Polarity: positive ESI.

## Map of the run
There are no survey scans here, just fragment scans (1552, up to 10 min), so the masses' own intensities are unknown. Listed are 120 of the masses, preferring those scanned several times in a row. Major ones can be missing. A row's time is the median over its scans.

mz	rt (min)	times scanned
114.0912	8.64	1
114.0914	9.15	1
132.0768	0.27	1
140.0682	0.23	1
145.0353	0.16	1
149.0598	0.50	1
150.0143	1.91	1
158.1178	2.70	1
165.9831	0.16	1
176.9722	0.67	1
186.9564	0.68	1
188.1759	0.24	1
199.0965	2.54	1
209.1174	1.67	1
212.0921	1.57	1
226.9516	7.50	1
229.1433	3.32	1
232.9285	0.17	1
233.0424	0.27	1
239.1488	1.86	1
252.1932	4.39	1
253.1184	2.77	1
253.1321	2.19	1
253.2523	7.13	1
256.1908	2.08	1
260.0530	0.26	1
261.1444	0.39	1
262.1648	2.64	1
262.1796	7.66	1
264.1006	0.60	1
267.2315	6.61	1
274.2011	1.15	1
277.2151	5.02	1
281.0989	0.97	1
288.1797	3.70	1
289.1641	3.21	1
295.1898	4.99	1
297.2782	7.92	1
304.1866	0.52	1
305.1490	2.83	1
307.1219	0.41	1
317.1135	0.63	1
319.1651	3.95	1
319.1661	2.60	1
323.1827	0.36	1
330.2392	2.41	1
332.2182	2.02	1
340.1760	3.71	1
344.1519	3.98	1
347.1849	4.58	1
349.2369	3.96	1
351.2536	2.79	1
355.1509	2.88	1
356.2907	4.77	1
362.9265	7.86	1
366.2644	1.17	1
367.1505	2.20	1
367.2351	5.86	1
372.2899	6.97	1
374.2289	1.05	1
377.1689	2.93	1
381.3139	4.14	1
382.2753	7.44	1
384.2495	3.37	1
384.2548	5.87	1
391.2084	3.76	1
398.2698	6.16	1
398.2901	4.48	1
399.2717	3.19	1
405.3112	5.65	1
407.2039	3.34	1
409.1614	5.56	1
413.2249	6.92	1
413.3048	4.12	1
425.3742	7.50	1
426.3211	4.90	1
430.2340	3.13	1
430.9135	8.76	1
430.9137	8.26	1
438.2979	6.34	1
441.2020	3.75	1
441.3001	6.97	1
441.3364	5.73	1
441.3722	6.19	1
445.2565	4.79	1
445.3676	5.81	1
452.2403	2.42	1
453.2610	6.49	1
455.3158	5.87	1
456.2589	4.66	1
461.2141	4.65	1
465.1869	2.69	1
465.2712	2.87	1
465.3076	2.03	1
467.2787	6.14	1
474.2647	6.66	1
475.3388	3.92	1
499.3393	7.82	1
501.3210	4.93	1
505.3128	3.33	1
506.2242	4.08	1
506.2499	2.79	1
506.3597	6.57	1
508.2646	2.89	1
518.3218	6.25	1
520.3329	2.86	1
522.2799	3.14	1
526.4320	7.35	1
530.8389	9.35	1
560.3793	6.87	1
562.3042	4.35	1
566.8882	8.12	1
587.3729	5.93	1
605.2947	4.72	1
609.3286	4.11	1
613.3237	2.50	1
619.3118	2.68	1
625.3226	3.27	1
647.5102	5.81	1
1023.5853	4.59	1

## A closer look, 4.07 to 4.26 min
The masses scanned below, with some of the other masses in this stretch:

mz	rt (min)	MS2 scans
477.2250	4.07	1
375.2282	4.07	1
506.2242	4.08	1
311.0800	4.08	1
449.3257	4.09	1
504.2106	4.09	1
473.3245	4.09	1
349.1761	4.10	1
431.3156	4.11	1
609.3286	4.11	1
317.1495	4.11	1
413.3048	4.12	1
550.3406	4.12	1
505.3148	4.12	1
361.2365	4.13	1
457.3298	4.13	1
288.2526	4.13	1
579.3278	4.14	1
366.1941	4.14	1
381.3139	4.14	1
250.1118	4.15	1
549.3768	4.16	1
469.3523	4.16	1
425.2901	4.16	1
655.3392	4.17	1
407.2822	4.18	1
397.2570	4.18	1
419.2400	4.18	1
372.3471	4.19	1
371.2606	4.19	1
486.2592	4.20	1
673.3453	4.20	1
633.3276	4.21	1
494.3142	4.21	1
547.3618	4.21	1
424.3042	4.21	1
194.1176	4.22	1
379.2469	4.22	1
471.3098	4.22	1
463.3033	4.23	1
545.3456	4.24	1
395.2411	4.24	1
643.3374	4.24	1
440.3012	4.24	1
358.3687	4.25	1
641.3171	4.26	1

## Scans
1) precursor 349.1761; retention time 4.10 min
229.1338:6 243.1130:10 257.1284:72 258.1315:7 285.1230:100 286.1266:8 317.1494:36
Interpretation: C18H25N2O5+; most likely C18H24N2O5 as [M+H]+. No structure assigned.
Annotated peaks: 229.1338 = C14H17N2O+; 243.1130 = C14H15N2O2+; 257.1284 = C15H17N2O2+; 285.1230 = C16H17N2O3+; 317.1494 = C17H21N2O4+

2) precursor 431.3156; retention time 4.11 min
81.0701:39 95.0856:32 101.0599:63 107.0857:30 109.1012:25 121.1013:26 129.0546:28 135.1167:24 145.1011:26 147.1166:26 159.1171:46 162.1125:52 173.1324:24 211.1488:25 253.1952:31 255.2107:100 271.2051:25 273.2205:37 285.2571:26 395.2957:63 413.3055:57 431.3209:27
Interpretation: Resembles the [M+H-H2O]+ spectrum of Tigogenin (CC1CCC2(OC1)OC1CC3C4CCC5CC(O)CCC5(C)C4CCC3(C)C1C2C, m/z 399.3258); the precursor differs by +O2. (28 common, 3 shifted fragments) That gives C27H43O4+. The scaffold is a hypothesis.
Annotated peaks: 81.0701 = C6H9+; 95.0856 = C7H11+; 101.0599 = C5H9O2+; 107.0857 = C8H11+; 109.1012 = C8H13+; 121.1013 = C9H13+; 129.0546 = C6H9O3+; 135.1167 = C10H15+; 145.1011 = C11H13+; 147.1166 = C11H15+; 159.1171 = C12H15+; 173.1324 = C13H17+; 255.2107 = C19H27+; 285.2571 = C21H33+; 413.3055 = C27H41O3+; 431.3209 = C27H43O4+ precursor

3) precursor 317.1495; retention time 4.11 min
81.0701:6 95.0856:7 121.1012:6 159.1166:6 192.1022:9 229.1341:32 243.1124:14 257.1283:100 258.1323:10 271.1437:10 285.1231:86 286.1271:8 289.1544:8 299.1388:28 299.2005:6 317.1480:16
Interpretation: Ion formula probably C17H21N2O4+.
Annotated peaks: 81.0701 = C6H9+; 95.0856 = C7H11+; 121.1012 = C9H13+; 159.1166 = C12H15+; 192.1022 = C11H14NO2+; 229.1341 = C14H17N2O+; 243.1124 = C14H15N2O2+; 257.1283 = C15H17N2O2+; 271.1437 = C16H19N2O2+; 285.1231 = C16H17N2O3+; 289.1544 = C16H21N2O3+; 299.1388 = C17H19N2O3+; 317.1480 = C17H21N2O4+ precursor

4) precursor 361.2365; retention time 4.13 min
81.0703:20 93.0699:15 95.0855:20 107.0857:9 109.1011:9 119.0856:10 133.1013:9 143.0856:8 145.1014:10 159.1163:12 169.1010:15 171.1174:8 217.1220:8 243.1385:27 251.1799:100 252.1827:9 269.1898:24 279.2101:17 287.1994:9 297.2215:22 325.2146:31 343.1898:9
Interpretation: The ion is C22H33O4+.
Annotated peaks: 81.0703 = C6H9+; 93.0699 = C7H9+; 95.0855 = C7H11+; 107.0857 = C8H11+; 109.1011 = C8H13+; 119.0856 = C9H11+; 133.1013 = C10H13+; 143.0856 = C11H11+; 145.1014 = C11H13+; 159.1163 = C12H15+; 169.1010 = C13H13+; 171.1174 = C13H15+; 217.1220 = C14H17O2+; 243.1385 = C16H19O2+; 251.1799 = C19H23+; 269.1898 = C19H25O+; 279.2101 = C21H27+; 297.2215 = C21H29O+

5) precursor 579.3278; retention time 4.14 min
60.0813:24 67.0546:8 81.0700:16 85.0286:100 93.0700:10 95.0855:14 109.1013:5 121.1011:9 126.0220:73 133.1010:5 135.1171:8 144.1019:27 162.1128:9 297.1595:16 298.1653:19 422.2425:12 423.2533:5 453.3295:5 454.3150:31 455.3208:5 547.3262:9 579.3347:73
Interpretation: Fragments with one fitting formula: 162.1128 C7H16NO3+, 144.1019 C7H14NO2+, 135.1171 C10H15+, 133.1010 C10H13+, 121.1011 C9H13+, 109.1013 C8H13+, 95.0855 C7H11+, 93.0700 C7H9+, 85.0286 C4H5O2+, 81.0700 C6H9+, 67.0546 C5H7+, 60.0813 C3H10N+. Candidate ion formulas, none certain: C30H47N2O9+ 0.37.

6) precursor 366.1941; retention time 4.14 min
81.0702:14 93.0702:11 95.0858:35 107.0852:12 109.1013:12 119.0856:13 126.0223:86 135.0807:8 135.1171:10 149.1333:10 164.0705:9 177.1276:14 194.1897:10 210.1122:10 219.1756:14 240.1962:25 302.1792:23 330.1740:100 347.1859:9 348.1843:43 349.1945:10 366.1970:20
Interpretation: C16H32NO6S+; most likely C16H31NO6S as [M+H]+. No structure assigned. Class: Fatty Acyls.
Annotated peaks: 81.0702 = C6H9+; 93.0702 = C7H9+; 95.0858 = C7H11+; 107.0852 = C8H11+; 109.1013 = C8H13+; 119.0856 = C9H11+; 126.0223 = C2H8NO3S+; 135.0807 = C9H11O+; 135.1171 = C10H15+; 149.1333 = C11H17+; 164.0705 = C9H10NO2+; 177.1276 = C12H17O+; 194.1897 = C13H24N+; 240.1962 = C14H26NO2+; 302.1792 = C15H28NO3S+; 330.1740 = C16H28NO4S+; 348.1843 = C16H30NO5S+; 366.1970 = C16H32NO6S+ precursor
Chance of each structure for C16H31NO6S [M+H]+: 0.18 O=C(O)CCCCCCCCCCCCC(=O)NCCS(=O)(=O)O (in silico); 0.82 none of these

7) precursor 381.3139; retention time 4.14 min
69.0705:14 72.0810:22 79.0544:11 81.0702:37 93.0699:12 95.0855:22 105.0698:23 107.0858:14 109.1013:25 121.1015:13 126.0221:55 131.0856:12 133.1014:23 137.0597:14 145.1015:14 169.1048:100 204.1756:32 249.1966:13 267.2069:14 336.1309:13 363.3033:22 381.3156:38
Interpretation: Losses from the precursor: H2O to 363.3033. Fragments with one fitting formula: 145.1015 C11H13+, 133.1014 C10H13+, 131.0856 C10H11+, 121.1015 C9H13+, 109.1013 C8H13+, 107.0858 C8H11+, 105.0698 C8H9+, 95.0855 C7H11+, 93.0699 C7H9+, 81.0702 C6H9+, 79.0544 C6H7+, 72.0810 C4H10N+, 69.0705 C5H9+.

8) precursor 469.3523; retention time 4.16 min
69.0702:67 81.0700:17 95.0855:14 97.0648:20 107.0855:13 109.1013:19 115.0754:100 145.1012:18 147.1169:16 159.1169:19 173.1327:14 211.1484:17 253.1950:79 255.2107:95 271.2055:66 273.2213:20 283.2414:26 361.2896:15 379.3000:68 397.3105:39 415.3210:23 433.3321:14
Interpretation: C27H49O6+; most likely C27H48O6 as [M+H]+. No structure assigned. Class: Steroids and steroid derivatives.
Annotated peaks: 69.0702 = C5H9+; 81.0700 = C6H9+; 95.0855 = C7H11+; 97.0648 = C6H9O+; 107.0855 = C8H11+; 109.1013 = C8H13+; 115.0754 = C6H11O2+; 145.1012 = C11H13+; 147.1169 = C11H15+; 159.1169 = C12H15+; 173.1327 = C13H17+; 211.1484 = C16H19+; 253.1950 = C19H25+; 255.2107 = C19H27+; 379.3000 = C27H39O+; 397.3105 = C27H41O2+; 415.3210 = C27H43O3+; 433.3321 = C27H45O4+

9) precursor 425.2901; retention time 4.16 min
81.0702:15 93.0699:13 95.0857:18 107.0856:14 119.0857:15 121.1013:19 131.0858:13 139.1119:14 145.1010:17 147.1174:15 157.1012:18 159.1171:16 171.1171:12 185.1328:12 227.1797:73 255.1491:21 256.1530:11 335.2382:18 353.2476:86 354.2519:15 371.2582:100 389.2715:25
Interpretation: Losses from the precursor: 3 H2O to 371.2582. Fragments with one fitting formula: 171.1171 C13H15+, 159.1171 C12H15+, 157.1012 C12H13+, 147.1174 C11H15+, 145.1010 C11H13+, 139.1119 C9H15O+, 131.0858 C10H11+, 121.1013 C9H13+, 119.0857 C9H11+, 107.0856 C8H11+, 95.0857 C7H11+, 93.0699 C7H9+, 81.0702 C6H9+.

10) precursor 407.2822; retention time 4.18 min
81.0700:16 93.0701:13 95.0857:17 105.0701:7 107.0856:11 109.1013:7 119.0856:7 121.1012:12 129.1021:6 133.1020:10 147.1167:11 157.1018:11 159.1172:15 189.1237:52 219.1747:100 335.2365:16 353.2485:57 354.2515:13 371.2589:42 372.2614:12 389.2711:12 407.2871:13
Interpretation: Losses from the precursor: H2O to 389.2711. Fragments with one fitting formula: 159.1172 C12H15+, 157.1018 C12H13+, 147.1167 C11H15+, 133.1020 C10H13+, 121.1012 C9H13+, 119.0856 C9H11+, 109.1013 C8H13+, 107.0856 C8H11+, 105.0701 C8H9+, 95.0857 C7H11+, 93.0701 C7H9+, 81.0700 C6H9+.

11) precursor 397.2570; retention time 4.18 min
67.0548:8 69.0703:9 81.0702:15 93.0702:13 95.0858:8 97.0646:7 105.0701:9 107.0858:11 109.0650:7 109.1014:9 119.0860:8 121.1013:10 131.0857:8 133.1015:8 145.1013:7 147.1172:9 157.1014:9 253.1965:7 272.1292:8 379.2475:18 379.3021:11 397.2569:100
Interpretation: Ion formula probably C20H38NaO6+. Another ion of the same compound would help confirm this.
Annotated peaks: 67.0548 = C5H7+; 69.0703 = C5H9+; 81.0702 = C6H9+; 93.0702 = C7H9+; 95.0858 = C7H11+; 97.0646 = C6H9O+; 105.0701 = C8H9+; 107.0858 = C8H11+; 109.0650 = C7H9O+; 109.1014 = C8H13+; 119.0860 = C9H11+; 121.1013 = C9H13+; 131.0857 = C10H11+; 133.1015 = C10H13+; 145.1013 = C11H13+; 147.1172 = C11H15+; 157.1014 = C12H13+; 379.2475 = C20H36NaO5+; 397.2569 = C20H38NaO6+ precursor

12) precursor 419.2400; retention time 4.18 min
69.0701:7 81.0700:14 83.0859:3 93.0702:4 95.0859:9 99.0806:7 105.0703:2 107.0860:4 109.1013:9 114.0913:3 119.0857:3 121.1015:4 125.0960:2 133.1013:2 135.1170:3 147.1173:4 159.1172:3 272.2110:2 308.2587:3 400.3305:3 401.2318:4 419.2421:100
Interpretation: Fragments with one fitting formula: 159.1172 C12H15+, 147.1173 C11H15+, 135.1170 C10H15+, 133.1013 C10H13+, 125.0960 C8H13O+, 121.1015 C9H13+, 119.0857 C9H11+, 114.0913 C6H12NO+, 109.1013 C8H13+, 107.0860 C8H11+, 105.0703 C8H9+, 99.0806 C6H11O+, 95.0859 C7H11+, 93.0702 C7H9+, 83.0859 C6H11+, 81.0700 C6H9+, 69.0701 C5H9+. Candidate ion formulas, none certain: C19H35N2O8+ 0.23.

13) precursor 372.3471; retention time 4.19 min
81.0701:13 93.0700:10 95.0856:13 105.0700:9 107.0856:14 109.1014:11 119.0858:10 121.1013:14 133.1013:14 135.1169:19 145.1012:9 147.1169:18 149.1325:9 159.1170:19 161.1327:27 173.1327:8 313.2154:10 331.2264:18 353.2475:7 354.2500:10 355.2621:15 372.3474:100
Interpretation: Ion formula probably C22H46NO3+.
Annotated peaks: 81.0701 = C6H9+; 93.0700 = C7H9+; 95.0856 = C7H11+; 105.0700 = C8H9+; 107.0856 = C8H11+; 109.1014 = C8H13+; 119.0858 = C9H11+; 121.1013 = C9H13+; 133.1013 = C10H13+; 135.1169 = C10H15+; 145.1012 = C11H13+; 147.1169 = C11H15+; 149.1325 = C11H17+; 159.1170 = C12H15+; 161.1327 = C12H17+; 173.1327 = C13H17+; 372.3474 = C22H46NO3+ precursor

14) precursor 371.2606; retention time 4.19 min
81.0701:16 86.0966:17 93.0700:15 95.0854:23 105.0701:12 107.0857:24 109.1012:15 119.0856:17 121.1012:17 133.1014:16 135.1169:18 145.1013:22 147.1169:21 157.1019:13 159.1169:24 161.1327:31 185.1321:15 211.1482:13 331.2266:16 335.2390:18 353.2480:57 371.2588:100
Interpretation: Losses from the precursor: 2 H2O to 335.2390. Fragments with one fitting formula: 161.1327 C12H17+, 159.1169 C12H15+, 157.1019 C12H13+, 147.1169 C11H15+, 145.1013 C11H13+, 135.1169 C10H15+, 133.1014 C10H13+, 121.1012 C9H13+, 119.0856 C9H11+, 109.1012 C8H13+, 107.0857 C8H11+, 105.0701 C8H9+, 95.0854 C7H11+, 93.0700 C7H9+, 86.0966 C5H12N+, 81.0701 C6H9+.

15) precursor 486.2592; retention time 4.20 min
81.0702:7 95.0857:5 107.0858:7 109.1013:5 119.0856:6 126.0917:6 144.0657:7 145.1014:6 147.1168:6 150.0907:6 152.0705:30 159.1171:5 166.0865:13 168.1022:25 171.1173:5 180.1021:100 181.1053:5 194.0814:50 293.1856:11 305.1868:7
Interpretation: C26H36N3O6+; most likely C26H35N3O6 as [M+H]+. No structure assigned.
Annotated peaks: 81.0702 = C6H9+; 95.0857 = C7H11+; 107.0858 = C8H11+; 109.1013 = C8H13+; 119.0856 = C9H11+; 126.0917 = C7H12NO+; 144.0657 = C6H10NO3+; 145.1014 = C11H13+; 147.1168 = C11H15+; 150.0907 = C9H12NO+; 152.0705 = C8H10NO2+; 159.1171 = C12H15+; 166.0865 = C9H12NO2+; 168.1022 = C9H14NO2+; 171.1173 = C13H15+; 180.1021 = C10H14NO2+; 194.0814 = C10H12NO3+; 293.1856 = C16H25N2O3+; 305.1868 = C17H25N2O3+
Chance of each structure for C26H35N3O6 [M+H]+: 0.12 CCC1C(=O)NC(Cc2[nH]c(Cc3[nH]c(C=O)c(C)c3CCC(=O)O)c(CCC(=O)O)c2C)C1C (in silico); 0.88 none of these

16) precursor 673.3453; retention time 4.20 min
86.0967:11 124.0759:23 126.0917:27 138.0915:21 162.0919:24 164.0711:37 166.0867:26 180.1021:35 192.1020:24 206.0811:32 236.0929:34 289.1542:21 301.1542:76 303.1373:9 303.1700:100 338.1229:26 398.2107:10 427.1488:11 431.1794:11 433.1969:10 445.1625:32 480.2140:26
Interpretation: Fragments with one fitting formula: 138.0915 C8H12NO+, 126.0917 C7H12NO+, 124.0759 C7H10NO+, 86.0967 C5H12N+.

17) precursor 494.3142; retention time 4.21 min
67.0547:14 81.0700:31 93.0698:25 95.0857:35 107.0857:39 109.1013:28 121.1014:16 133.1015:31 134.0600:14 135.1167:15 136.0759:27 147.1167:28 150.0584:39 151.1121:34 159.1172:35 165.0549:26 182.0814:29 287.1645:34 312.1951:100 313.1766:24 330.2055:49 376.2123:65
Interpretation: Fragments with one fitting formula: 159.1172 C12H15+, 151.1121 C10H15O+, 147.1167 C11H15+, 136.0759 C8H10NO+, 135.1167 C10H15+, 133.1015 C10H13+, 121.1014 C9H13+, 109.1013 C8H13+, 107.0857 C8H11+, 95.0857 C7H11+, 93.0698 C7H9+, 81.0700 C6H9+, 67.0547 C5H7+.

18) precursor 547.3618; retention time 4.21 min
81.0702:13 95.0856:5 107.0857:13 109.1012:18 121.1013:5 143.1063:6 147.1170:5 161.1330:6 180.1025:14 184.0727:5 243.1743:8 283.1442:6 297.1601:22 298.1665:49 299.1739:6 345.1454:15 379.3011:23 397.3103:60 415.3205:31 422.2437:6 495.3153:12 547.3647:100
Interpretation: Losses from the precursor: C5H8O4 to 415.3205. Fragments with one fitting formula: 161.1330 C12H17+, 147.1170 C11H15+, 121.1013 C9H13+, 109.1012 C8H13+, 107.0857 C8H11+, 95.0856 C7H11+, 81.0702 C6H9+.

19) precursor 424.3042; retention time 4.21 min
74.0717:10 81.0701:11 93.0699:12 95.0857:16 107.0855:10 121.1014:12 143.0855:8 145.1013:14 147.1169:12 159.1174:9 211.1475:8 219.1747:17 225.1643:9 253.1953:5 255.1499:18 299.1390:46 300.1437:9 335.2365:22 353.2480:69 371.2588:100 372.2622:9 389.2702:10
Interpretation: Likely 3-Dehydrocholic acid, CC(CCC(=O)O)C1CCC2C3C(O)CC4CC(=O)CCC4(C)C3CC(O)C12C or a close isomer (C24H38O5, [M+NH4]+). Class: Steroids and steroid derivatives.
Annotated peaks: 81.0701 = C6H9+; 93.0699 = C7H9+; 95.0857 = C7H11+; 107.0855 = C8H11+; 121.1014 = C9H13+; 143.0855 = C11H11+; 145.1013 = C11H13+; 147.1169 = C11H15+; 159.1174 = C12H15+; 211.1475 = C16H19+; 219.1747 = C15H23O+; 225.1643 = C17H21+; 335.2365 = C24H31O+; 353.2480 = C24H33O2+; 371.2588 = C24H35O3+; 389.2702 = C24H37O4+
Chance of each structure for C24H38O5 [M+NH4]+: 0.40 3-Dehydrocholic acid, CC(CCC(=O)O)C1CCC2C3C(O)CC4CC(=O)CCC4(C)C3CC(O)C12C; 0.06 6alpha,7alpha-Dihydroxy-3-oxo-5beta-cholan-24-oic Acid, CC(CCC(=O)O)C1CCC2C3C(O)C(O)C4CC(=O)CCC4(C)C3CCC12C; 0.05 6beta,12alpha-Dihydroxy-3-oxo-5beta-cholan-24-oic Acid, CC(CCC(=O)O)C1CCC2C3CC(O)C4CC(=O)CCC4(C)C3CC(O)C12C; 0.05 CC(CCC(=O)O)C1CCC2C3CCC4CC(O)CC(=O)C4(C)C3CC(O)C12C; 0.44 none of these

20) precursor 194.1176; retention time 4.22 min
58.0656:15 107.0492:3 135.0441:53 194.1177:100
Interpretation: [M]+ of C11H16NO2; best candidate, uncertain: (4-carboxyphenyl)methyl-trimethylazanium, C[N+](C)(C)Cc1ccc(C(=O)O)cc1.
Annotated peaks: 58.0656 = C3H8N+; 107.0492 = C7H7O+; 135.0441 = C8H7O2+; 194.1177 = C11H16NO2+ precursor
Chance of each structure for C11H16NO2 [M]+: 0.58 (4-carboxyphenyl)methyl-trimethylazanium, C[N+](C)(C)Cc1ccc(C(=O)O)cc1; 0.06 (3-carboxyphenyl)methyl-trimethylazanium, C[N+](C)(C)Cc1cccc(C(=O)O)c1; 0.36 none of these

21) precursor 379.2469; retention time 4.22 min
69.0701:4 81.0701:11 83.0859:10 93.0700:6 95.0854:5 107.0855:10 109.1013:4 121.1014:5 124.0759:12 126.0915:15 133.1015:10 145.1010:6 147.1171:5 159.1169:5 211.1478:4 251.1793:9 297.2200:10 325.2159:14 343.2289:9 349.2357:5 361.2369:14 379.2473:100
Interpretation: Losses from the precursor: H2O to 361.2369, CH2O to 349.2357, 3 H2O to 325.2159. Fragments with one fitting formula: 159.1169 C12H15+, 147.1171 C11H15+, 145.1010 C11H13+, 133.1015 C10H13+, 126.0915 C7H12NO+, 124.0759 C7H10NO+, 121.1014 C9H13+, 109.1013 C8H13+, 107.0855 C8H11+, 95.0854 C7H11+, 93.0700 C7H9+, 83.0859 C6H11+, 81.0701 C6H9+, 69.0701 C5H9+. Candidate ion formulas, none certain: C21H32N4NaO+ 0.11.

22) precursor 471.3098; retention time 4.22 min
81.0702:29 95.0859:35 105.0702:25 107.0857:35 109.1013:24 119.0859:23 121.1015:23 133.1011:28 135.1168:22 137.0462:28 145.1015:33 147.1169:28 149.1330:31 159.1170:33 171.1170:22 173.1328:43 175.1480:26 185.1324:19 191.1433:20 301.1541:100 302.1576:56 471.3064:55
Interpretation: Fragments with one fitting formula: 173.1328 C13H17+, 171.1170 C13H15+, 159.1170 C12H15+, 149.1330 C11H17+, 147.1169 C11H15+, 145.1015 C11H13+, 135.1168 C10H15+, 133.1011 C10H13+, 121.1015 C9H13+, 119.0859 C9H11+, 109.1013 C8H13+, 107.0857 C8H11+, 105.0702 C8H9+, 95.0859 C7H11+, 81.0702 C6H9+.

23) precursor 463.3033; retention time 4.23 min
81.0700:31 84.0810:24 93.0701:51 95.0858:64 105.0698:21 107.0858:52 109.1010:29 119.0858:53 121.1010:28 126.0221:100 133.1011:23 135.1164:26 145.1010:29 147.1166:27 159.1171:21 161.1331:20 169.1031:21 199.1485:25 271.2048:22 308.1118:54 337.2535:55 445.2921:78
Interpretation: Losses from the precursor: H2O to 445.2921. Fragments with one fitting formula: 161.1331 C12H17+, 159.1171 C12H15+, 147.1166 C11H15+, 145.1010 C11H13+, 135.1164 C10H15+, 133.1011 C10H13+, 121.1010 C9H13+, 119.0858 C9H11+, 109.1010 C8H13+, 107.0858 C8H11+, 105.0698 C8H9+, 95.0858 C7H11+, 93.0701 C7H9+, 84.0810 C5H10N+, 81.0700 C6H9+.

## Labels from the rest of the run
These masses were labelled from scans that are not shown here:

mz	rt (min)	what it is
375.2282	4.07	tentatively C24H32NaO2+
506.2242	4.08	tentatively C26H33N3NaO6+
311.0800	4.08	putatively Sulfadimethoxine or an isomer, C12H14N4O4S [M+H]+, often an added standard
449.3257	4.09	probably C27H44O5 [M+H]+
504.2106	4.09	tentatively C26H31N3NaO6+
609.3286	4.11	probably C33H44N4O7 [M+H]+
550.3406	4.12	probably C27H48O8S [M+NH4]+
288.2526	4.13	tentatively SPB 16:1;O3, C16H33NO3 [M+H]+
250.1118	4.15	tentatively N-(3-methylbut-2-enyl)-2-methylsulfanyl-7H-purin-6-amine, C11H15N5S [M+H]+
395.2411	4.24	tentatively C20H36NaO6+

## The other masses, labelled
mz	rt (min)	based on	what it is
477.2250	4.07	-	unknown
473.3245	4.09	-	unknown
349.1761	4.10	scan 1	probably C18H24N2O5 [M+H]+
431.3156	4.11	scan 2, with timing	probably [M+H-H2O]+ of the molecule that gives 449.3257 (C27H44O5)
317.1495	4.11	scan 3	tentatively C17H21N2O4+
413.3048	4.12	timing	probably [M+H-2H2O]+ of the molecule that gives 449.3257 (C27H44O5)
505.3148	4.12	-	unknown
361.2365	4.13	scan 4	C22H33O4+
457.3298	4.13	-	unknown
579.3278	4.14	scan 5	unknown
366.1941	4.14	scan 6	probably C16H31NO6S [M+H]+
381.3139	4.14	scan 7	unknown
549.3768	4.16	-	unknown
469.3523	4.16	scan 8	probably C27H48O6 [M+H]+
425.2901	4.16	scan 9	unknown
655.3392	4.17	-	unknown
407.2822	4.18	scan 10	unknown
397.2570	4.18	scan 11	tentatively C20H38NaO6+
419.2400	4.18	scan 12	unknown
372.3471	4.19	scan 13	tentatively C22H46NO3+
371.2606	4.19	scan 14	unknown
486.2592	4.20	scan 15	probably C26H35N3O6 [M+H]+
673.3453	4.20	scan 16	unknown
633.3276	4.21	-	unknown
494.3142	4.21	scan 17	unknown
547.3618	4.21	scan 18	unknown
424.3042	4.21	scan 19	likely 3-Dehydrocholic acid or an isomer, C24H38O5 [M+NH4]+
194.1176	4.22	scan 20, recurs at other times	tentatively (4-carboxyphenyl)methyl-trimethylazanium, C11H16NO2 [M]+, usually a lab contaminant (perhaps background, or a peak's tail)
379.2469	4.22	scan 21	unknown
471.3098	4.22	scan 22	unknown
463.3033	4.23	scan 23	unknown
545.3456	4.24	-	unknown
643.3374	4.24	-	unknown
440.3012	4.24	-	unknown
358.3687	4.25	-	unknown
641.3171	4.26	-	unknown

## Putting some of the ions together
- At 4.09 min, 3 masses probably come from one molecule, C27H44O5: 449.3257 [M+H]+, 431.3156 [M+H-H2O]+ and 413.3048 [M+H-2H2O]+.